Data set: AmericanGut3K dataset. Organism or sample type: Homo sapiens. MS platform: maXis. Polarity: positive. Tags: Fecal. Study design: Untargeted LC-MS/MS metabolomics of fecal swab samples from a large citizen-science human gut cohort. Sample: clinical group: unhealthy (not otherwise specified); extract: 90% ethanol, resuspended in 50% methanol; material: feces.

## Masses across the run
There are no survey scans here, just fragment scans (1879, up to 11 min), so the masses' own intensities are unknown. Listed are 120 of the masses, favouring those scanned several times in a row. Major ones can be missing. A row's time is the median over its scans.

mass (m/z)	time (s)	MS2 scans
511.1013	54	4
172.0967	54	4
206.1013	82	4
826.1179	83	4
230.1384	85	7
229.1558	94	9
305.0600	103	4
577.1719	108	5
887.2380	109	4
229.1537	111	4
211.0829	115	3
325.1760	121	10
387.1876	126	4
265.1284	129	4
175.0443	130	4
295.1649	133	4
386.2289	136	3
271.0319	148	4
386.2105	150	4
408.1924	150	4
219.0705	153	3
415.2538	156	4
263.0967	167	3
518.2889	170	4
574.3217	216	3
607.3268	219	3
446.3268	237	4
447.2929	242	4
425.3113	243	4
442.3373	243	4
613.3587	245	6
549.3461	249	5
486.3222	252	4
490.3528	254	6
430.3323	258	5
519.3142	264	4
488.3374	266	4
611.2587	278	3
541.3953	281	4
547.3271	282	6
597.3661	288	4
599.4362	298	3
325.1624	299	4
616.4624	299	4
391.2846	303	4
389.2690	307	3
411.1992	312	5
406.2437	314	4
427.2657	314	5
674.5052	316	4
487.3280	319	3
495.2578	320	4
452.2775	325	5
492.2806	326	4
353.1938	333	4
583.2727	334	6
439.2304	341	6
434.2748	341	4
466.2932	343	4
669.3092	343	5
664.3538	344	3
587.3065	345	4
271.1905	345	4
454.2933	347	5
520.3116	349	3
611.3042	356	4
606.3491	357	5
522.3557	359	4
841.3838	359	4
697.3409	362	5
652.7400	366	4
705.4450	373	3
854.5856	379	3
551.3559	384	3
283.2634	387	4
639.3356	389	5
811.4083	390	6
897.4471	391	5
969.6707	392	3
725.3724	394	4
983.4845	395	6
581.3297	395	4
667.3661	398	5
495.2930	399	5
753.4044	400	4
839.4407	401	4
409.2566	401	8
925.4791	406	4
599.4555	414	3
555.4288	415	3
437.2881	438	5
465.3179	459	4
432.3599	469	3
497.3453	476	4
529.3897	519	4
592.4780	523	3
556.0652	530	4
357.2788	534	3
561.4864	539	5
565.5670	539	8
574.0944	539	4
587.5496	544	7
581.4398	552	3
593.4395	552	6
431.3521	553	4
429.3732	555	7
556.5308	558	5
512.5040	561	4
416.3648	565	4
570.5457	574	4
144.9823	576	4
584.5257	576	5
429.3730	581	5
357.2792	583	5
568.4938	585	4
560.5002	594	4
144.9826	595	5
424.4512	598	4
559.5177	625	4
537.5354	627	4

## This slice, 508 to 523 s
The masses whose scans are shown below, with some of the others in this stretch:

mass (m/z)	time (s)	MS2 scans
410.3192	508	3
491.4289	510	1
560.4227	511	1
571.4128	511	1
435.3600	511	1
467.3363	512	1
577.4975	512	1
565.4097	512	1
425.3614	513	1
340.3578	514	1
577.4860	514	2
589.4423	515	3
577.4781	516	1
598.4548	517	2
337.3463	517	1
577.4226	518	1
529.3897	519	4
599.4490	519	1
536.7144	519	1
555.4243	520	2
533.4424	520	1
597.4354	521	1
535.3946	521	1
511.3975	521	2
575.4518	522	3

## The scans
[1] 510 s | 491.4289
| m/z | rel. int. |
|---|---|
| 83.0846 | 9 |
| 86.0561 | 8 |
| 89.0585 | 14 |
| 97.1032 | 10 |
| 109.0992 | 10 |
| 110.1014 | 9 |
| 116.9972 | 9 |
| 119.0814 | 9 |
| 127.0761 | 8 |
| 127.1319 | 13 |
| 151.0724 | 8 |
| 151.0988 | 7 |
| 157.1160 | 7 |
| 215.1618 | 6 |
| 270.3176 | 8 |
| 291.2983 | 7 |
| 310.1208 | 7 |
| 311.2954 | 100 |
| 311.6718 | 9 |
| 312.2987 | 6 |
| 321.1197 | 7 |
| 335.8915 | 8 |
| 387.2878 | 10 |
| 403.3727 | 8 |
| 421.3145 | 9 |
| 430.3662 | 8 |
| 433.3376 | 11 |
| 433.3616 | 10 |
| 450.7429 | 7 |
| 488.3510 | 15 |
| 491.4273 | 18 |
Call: Composition C28H59O6+; not identified further. This scan alone may not settle the call. Some main peaks are unassigned, so the spectrum may be mixed.

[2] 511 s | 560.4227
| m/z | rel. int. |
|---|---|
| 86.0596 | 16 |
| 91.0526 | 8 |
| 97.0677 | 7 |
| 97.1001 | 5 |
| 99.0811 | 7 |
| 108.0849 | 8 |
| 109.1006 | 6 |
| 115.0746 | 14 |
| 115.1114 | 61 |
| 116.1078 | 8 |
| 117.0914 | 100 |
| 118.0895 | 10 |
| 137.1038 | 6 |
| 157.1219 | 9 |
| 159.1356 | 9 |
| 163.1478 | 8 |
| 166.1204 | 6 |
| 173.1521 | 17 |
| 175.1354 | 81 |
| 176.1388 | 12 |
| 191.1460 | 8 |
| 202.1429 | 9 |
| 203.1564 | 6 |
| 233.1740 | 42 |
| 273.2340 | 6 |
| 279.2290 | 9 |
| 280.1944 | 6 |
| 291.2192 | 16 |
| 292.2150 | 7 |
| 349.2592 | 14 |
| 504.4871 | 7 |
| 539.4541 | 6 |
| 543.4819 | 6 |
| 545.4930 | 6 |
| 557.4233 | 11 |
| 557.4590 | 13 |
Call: Low-mass fragments fit 163.1478 C12H19+, 117.0914 C6H13O2+, 109.1006 C8H13+, 99.0811 C6H11O+, 97.1001 C7H13+, 86.0596 C4H8NO+.

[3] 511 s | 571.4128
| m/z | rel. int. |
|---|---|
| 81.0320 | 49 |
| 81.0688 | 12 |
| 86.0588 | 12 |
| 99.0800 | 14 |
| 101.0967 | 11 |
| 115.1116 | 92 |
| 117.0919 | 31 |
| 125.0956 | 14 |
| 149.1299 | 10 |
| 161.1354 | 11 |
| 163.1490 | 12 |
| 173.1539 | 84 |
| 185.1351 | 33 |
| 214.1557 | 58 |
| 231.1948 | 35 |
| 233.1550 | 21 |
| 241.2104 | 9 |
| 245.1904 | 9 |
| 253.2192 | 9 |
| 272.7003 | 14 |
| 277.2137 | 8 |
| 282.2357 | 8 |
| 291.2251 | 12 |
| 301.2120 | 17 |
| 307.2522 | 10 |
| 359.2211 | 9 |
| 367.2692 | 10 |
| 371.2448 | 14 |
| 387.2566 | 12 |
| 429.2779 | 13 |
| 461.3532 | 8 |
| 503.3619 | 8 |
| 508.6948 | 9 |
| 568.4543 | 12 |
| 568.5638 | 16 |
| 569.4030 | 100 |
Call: Low-mass fragments fit 173.1539 C10H21O2+, 101.0967 C6H13O+.

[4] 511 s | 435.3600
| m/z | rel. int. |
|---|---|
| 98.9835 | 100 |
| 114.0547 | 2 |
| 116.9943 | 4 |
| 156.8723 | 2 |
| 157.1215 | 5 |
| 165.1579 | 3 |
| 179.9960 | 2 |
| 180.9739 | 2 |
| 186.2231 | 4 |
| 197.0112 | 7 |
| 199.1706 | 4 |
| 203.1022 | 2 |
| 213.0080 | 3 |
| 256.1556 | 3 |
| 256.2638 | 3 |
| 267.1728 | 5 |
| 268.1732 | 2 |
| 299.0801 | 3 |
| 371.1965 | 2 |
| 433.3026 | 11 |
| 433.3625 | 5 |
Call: Tentatively Tris(2-ethylhexyl)phosphate, CCCCC(CC)COP(=O)(OCC(CC)CCCC)OCC(CC)CCCC (C24H51O4P, [M+H]+).
Possible structures for C24H51O4P [M+H]+ (probability): 0.64 Tris(2-ethylhexyl)phosphate, CCCCC(CC)COP(=O)(OCC(CC)CCCC)OCC(CC)CCCC; 0.08 dodecyl dihexyl phosphate, CCCCCCCCCCCCOP(=O)(OCCCCCC)OCCCCCC; 0.06 trioctyl phosphate, CCCCCCCCOP(=O)(OCCCCCCCC)OCCCCCCCC; 0.03 didodecyl hydrogen phosphate, CCCCCCCCCCCCOP(=O)(O)OCCCCCCCCCCCC; 0.19 other
Peak formulas, by exact mass: 98.9835 = H4O4P+; 267.1728 = C12H28O4P+

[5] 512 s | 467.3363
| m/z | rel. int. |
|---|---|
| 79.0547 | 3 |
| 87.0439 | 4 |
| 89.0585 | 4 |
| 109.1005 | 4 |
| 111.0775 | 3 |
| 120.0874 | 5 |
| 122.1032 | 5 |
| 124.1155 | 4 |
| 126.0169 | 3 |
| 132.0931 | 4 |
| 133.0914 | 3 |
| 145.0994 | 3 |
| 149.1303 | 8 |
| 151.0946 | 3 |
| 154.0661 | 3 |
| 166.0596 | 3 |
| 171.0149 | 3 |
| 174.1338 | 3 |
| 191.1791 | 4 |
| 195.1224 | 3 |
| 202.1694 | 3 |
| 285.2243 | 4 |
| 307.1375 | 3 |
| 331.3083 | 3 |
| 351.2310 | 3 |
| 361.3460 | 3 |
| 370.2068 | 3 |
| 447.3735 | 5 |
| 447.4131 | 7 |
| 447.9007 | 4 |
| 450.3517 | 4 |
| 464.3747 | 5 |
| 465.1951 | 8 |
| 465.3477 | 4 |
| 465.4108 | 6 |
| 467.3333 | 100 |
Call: Tentative composition C27H47O6+. This scan alone may not settle the call.

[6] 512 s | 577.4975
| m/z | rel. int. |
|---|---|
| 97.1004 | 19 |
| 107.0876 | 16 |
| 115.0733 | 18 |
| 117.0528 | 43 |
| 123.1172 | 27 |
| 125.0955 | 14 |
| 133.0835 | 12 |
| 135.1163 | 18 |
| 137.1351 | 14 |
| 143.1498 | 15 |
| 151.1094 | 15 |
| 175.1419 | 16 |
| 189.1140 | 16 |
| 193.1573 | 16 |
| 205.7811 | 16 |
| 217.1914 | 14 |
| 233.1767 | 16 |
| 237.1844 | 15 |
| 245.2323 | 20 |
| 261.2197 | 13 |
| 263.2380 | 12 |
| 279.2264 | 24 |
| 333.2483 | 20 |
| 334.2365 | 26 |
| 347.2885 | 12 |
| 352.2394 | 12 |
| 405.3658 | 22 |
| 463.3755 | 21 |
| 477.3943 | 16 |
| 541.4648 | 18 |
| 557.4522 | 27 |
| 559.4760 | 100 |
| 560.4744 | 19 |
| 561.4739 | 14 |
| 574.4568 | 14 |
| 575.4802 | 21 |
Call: Low-mass fragments fit 135.1163 C10H15+, 123.1172 C9H15+, 97.1004 C7H13+.

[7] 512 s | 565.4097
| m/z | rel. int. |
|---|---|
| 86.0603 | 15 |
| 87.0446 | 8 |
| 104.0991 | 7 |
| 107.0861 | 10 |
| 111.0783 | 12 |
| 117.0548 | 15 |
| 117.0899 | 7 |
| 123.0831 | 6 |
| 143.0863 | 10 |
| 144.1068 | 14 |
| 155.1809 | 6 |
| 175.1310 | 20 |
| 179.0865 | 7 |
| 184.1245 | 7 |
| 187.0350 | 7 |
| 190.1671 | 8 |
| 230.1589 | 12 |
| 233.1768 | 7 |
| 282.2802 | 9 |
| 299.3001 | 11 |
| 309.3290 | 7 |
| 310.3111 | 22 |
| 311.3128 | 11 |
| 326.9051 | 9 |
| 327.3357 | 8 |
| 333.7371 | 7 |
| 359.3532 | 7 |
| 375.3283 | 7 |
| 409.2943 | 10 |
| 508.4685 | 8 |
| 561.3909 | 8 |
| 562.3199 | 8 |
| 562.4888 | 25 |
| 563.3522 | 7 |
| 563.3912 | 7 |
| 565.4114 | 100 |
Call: Low-mass fragments fit 117.0548 C5H9O3+, 107.0861 C8H11+, 87.0446 C4H7O2+, 86.0603 C4H8NO+.

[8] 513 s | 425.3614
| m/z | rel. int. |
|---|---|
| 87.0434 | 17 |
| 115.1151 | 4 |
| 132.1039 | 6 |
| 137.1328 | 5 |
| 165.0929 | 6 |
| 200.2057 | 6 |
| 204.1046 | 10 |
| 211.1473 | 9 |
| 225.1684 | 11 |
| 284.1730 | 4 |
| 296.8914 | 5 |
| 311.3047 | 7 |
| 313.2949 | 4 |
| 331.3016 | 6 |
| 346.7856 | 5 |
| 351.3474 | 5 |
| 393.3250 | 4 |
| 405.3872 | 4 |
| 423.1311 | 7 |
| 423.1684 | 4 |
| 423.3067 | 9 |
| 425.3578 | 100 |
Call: Low-mass fragments fit 137.1328 C10H17+, 87.0434 C4H7O2+.

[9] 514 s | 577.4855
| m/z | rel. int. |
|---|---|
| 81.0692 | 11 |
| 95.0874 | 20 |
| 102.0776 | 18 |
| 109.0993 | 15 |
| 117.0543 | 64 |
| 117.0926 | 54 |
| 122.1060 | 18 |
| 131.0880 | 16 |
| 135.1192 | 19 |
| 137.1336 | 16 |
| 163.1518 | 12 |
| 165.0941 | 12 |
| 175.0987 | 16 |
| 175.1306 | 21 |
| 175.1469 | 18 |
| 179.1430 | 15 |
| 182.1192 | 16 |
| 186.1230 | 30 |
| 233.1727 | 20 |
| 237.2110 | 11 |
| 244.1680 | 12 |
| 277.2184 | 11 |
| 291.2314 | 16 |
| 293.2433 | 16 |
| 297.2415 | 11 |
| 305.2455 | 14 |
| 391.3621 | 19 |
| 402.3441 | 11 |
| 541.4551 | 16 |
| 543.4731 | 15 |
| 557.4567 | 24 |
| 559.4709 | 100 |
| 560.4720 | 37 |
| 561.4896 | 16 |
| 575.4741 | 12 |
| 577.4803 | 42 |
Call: Tentative composition C36H65O5+. This scan alone may not settle the call.

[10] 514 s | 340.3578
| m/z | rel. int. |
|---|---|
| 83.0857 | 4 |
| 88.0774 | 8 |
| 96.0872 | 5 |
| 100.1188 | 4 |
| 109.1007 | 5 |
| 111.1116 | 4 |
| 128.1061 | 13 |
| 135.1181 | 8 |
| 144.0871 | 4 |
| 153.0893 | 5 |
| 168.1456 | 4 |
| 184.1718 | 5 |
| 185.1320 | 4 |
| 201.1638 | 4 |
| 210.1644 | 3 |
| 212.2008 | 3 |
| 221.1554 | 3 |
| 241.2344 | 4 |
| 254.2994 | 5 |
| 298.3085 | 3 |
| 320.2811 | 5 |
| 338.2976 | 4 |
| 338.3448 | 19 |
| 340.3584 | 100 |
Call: Composition C22H46NO+; not identified further. This scan alone may not settle the call.

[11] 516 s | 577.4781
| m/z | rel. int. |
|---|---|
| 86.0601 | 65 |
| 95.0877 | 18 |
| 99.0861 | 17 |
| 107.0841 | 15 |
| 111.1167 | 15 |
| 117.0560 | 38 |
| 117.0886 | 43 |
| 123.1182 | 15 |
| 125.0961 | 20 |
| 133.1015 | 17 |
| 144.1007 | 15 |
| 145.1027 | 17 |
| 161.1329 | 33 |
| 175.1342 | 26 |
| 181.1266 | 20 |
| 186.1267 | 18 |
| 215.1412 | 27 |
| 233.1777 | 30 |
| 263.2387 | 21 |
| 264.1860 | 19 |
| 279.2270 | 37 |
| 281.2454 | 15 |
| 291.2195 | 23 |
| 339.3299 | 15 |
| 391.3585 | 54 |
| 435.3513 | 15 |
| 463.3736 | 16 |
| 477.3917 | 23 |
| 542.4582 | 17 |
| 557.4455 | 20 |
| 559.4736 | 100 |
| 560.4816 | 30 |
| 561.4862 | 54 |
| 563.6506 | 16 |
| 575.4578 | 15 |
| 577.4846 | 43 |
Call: Tentative composition C36H65O5+. This scan alone may not settle the call.

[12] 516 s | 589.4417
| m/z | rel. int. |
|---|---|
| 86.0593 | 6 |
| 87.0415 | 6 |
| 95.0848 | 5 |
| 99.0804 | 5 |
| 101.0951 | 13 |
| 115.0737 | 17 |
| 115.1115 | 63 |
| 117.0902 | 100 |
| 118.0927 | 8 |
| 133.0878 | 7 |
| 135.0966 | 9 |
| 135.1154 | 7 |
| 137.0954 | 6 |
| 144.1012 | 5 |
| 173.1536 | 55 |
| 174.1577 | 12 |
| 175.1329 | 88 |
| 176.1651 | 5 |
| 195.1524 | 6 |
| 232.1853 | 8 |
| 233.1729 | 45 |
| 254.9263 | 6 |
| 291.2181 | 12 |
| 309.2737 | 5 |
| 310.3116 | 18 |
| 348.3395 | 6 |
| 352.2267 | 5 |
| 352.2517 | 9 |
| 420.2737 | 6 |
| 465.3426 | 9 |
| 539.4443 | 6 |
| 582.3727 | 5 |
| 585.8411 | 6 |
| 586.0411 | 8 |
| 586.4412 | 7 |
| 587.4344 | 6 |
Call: Tentative composition C36H61O6+. This scan alone may not settle the call.
Peak formulas, by exact mass: 95.0848 = C7H11+; 99.0804 = C6H11O+; 101.0951 = C6H13O+; 115.1115 = C7H15O+; 117.0902 = C6H13O2+; 137.0954 = C9H13O+; 173.1536 = C10H21O2+; 175.1329 = C9H19O3+; 233.1729 = C12H25O4+

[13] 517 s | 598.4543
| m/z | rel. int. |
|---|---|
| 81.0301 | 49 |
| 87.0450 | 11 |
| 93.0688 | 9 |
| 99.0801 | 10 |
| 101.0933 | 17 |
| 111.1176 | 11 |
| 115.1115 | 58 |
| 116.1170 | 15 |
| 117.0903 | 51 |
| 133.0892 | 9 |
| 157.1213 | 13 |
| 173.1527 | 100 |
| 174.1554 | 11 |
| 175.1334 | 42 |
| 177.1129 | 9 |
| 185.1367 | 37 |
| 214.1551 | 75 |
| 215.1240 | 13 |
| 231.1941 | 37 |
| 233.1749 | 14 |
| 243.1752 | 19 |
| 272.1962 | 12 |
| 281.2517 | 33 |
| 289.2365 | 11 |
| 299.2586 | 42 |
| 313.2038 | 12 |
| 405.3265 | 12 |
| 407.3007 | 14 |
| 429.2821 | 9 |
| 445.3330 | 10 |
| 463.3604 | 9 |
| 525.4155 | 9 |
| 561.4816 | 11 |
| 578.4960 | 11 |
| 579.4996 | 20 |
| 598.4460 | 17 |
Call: Tentative composition C30H64NO10+. This scan alone may not settle the call.
Peak formulas, by exact mass: 93.0688 = C7H9+; 99.0801 = C6H11O+; 111.1176 = C8H15+; 115.1115 = C7H15O+; 117.0903 = C6H13O2+; 157.1213 = C9H17O2+; 173.1527 = C10H21O2+; 175.1334 = C9H19O3+; 177.1129 = C8H17O4+; 231.1941 = C13H27O3+; 233.1749 = C12H25O4+; 243.1752 = C17H23O+; 289.2365 = C16H33O4+; 299.2586 = C18H35O3+; 313.2038 = C20H27NO2+•; 407.3007 = C21H43O7+; 463.3604 = C25H51O7+; 598.4460 = C30H64NO10+ (precursor)

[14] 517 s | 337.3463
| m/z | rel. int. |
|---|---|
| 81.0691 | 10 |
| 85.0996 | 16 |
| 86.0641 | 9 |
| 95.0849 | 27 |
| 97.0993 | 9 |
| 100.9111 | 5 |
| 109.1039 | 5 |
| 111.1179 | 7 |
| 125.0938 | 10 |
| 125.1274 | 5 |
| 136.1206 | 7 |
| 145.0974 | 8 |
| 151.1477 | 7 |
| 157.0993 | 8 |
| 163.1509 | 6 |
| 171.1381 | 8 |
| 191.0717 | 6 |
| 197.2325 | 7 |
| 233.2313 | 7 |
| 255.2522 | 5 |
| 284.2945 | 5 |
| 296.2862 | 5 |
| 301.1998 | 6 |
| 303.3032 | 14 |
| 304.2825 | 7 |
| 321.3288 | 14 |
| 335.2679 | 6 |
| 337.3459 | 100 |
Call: Tentative composition C23H45O+.

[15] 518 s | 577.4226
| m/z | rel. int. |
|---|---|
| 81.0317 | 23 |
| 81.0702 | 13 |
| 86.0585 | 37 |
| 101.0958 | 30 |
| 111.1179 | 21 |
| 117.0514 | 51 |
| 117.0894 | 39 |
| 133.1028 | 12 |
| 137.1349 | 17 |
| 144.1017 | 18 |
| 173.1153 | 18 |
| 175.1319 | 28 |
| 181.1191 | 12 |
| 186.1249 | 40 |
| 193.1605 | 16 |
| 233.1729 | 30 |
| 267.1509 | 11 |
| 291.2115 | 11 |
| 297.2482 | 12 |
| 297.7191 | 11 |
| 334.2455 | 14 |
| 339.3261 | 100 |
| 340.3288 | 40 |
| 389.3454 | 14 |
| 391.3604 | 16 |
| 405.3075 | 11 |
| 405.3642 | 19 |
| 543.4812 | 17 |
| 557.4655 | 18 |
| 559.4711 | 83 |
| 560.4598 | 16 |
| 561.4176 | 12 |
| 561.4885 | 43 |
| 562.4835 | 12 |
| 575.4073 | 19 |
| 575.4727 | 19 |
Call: Tentative composition C33H62KO5+. Another ion of the same compound would help confirm this.

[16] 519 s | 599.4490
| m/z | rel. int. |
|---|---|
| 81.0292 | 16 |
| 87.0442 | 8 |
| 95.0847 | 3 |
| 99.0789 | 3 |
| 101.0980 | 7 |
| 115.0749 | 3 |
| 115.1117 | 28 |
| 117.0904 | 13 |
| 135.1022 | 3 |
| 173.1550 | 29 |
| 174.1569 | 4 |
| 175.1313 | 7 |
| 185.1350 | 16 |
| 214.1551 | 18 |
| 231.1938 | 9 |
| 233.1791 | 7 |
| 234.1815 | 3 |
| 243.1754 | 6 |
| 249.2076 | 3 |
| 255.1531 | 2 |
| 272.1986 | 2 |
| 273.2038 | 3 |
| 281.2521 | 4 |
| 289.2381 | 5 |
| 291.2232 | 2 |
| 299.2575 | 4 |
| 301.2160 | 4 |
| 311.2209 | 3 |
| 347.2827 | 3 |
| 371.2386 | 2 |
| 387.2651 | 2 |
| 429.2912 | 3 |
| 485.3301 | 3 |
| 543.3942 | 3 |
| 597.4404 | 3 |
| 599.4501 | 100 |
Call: Tentative composition C32H64NaO8+. This scan alone may not settle the call.
Peak formulas, by exact mass: 87.0442 = C4H7O2+; 95.0847 = C7H11+; 115.0749 = C6H11O2+; 115.1117 = C7H15O+; 117.0904 = C6H13O2+; 135.1022 = C6H15O3+; 231.1938 = C13H27O3+; 243.1754 = C17H23O+; 273.2038 = C15H29O4+; 289.2381 = C16H33O4+; 299.2575 = C18H35O3+; 301.2160 = C20H29O2+; 311.2209 = C18H31O4+; 371.2386 = C18H36NaO6+; 599.4501 = C32H64NaO8+ (precursor)

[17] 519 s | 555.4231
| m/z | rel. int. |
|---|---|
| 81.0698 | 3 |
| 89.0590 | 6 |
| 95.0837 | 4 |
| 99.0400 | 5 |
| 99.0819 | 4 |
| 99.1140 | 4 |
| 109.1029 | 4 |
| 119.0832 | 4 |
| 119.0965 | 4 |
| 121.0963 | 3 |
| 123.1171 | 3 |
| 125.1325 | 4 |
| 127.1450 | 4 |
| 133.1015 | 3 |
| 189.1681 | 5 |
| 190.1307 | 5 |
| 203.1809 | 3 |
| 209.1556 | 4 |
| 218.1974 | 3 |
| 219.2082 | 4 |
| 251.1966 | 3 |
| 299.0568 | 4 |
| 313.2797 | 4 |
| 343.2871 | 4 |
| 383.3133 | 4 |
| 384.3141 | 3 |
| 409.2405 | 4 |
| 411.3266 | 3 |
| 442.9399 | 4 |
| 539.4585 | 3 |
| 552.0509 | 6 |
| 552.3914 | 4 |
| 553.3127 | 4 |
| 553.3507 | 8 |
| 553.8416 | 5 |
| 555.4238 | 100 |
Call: Composition C30H60NaO7+; not identified further. This scan alone may not settle the call.

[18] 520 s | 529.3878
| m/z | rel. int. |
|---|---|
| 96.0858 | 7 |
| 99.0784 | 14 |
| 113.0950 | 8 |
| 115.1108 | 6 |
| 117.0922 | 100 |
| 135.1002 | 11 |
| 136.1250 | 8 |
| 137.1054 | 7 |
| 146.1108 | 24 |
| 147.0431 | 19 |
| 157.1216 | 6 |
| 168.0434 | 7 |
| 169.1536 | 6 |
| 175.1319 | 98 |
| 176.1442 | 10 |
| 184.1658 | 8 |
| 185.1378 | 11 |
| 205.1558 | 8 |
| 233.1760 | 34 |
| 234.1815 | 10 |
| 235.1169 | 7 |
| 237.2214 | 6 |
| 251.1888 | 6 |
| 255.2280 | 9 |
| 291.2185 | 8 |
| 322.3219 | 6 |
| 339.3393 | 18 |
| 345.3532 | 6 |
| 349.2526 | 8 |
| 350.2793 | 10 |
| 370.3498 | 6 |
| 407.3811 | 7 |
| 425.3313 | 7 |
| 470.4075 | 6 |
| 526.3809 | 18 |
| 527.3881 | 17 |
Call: Tentative composition C33H53O5+. This scan alone may not settle the call.

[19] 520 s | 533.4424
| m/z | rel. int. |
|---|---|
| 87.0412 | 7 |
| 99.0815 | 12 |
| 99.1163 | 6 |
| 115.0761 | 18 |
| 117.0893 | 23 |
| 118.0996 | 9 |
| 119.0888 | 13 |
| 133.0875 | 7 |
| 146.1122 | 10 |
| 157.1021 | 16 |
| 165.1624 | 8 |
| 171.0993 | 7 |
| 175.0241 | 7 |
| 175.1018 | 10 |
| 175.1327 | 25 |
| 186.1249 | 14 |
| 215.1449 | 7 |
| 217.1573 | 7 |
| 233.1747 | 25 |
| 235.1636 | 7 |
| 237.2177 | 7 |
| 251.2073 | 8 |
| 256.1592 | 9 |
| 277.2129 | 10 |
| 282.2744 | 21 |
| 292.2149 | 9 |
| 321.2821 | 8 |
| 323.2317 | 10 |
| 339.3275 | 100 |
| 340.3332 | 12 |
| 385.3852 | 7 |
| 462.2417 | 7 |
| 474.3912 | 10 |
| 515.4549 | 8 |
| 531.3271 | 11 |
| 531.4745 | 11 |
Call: Composition C30H61O7+; not identified further. This scan alone may not settle the call.

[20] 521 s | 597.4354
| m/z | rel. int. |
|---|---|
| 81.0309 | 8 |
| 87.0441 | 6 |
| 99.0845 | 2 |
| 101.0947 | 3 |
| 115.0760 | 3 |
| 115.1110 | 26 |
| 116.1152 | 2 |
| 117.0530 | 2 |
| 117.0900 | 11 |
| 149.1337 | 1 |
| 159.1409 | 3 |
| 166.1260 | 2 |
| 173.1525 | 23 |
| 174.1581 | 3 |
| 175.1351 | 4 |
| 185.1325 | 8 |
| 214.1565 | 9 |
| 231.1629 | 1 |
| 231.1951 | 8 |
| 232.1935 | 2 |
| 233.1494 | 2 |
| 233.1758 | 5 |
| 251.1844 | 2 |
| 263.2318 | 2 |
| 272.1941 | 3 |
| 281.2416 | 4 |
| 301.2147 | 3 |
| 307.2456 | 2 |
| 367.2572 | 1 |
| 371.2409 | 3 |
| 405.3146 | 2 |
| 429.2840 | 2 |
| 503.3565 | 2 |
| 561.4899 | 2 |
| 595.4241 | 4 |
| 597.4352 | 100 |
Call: Tentative composition C32H62NaO8+. Another ion of the same compound would help confirm this.
Peak formulas, by exact mass: 81.0309 = C3H6NaO+; 87.0441 = C4H7O2+; 115.0760 = C6H11O2+; 115.1110 = C7H15O+; 117.0900 = C6H13O2+; 173.1525 = C10H21O2+; 185.1325 = C14H17+; 231.1951 = C13H27O3+; 233.1494 = C13H22NaO2+; 233.1758 = C12H25O4+; 251.1844 = C12H27O5+; 307.2456 = C16H35O5+; 597.4352 = C32H62NaO8+ (precursor)

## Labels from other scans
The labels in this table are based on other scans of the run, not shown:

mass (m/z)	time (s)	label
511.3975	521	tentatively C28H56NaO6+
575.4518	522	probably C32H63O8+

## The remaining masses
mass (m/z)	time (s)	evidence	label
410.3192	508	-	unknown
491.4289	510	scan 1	probably C28H59O6+ (the spectrum may be mixed)
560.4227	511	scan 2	unknown
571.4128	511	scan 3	unknown
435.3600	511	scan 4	tentatively Tris(2-ethylhexyl)phosphate, C24H51O4P [M+H]+, usually a lab contaminant
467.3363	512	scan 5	tentatively C27H47O6+
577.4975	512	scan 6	unknown
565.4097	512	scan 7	unknown
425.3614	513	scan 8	unknown
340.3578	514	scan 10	probably C22H46NO+
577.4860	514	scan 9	tentatively C36H65O5+
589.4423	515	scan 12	tentatively C36H61O6+
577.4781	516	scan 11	tentatively C36H65O5+
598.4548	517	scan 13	tentatively C30H64NO10+
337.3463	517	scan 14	tentatively C23H45O+
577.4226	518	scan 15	tentatively C33H62KO5+
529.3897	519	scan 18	tentatively C33H53O5+
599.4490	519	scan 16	tentatively C32H64NaO8+
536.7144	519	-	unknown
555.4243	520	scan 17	probably C30H60NaO7+
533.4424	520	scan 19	probably C30H61O7+
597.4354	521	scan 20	tentatively C32H62NaO8+
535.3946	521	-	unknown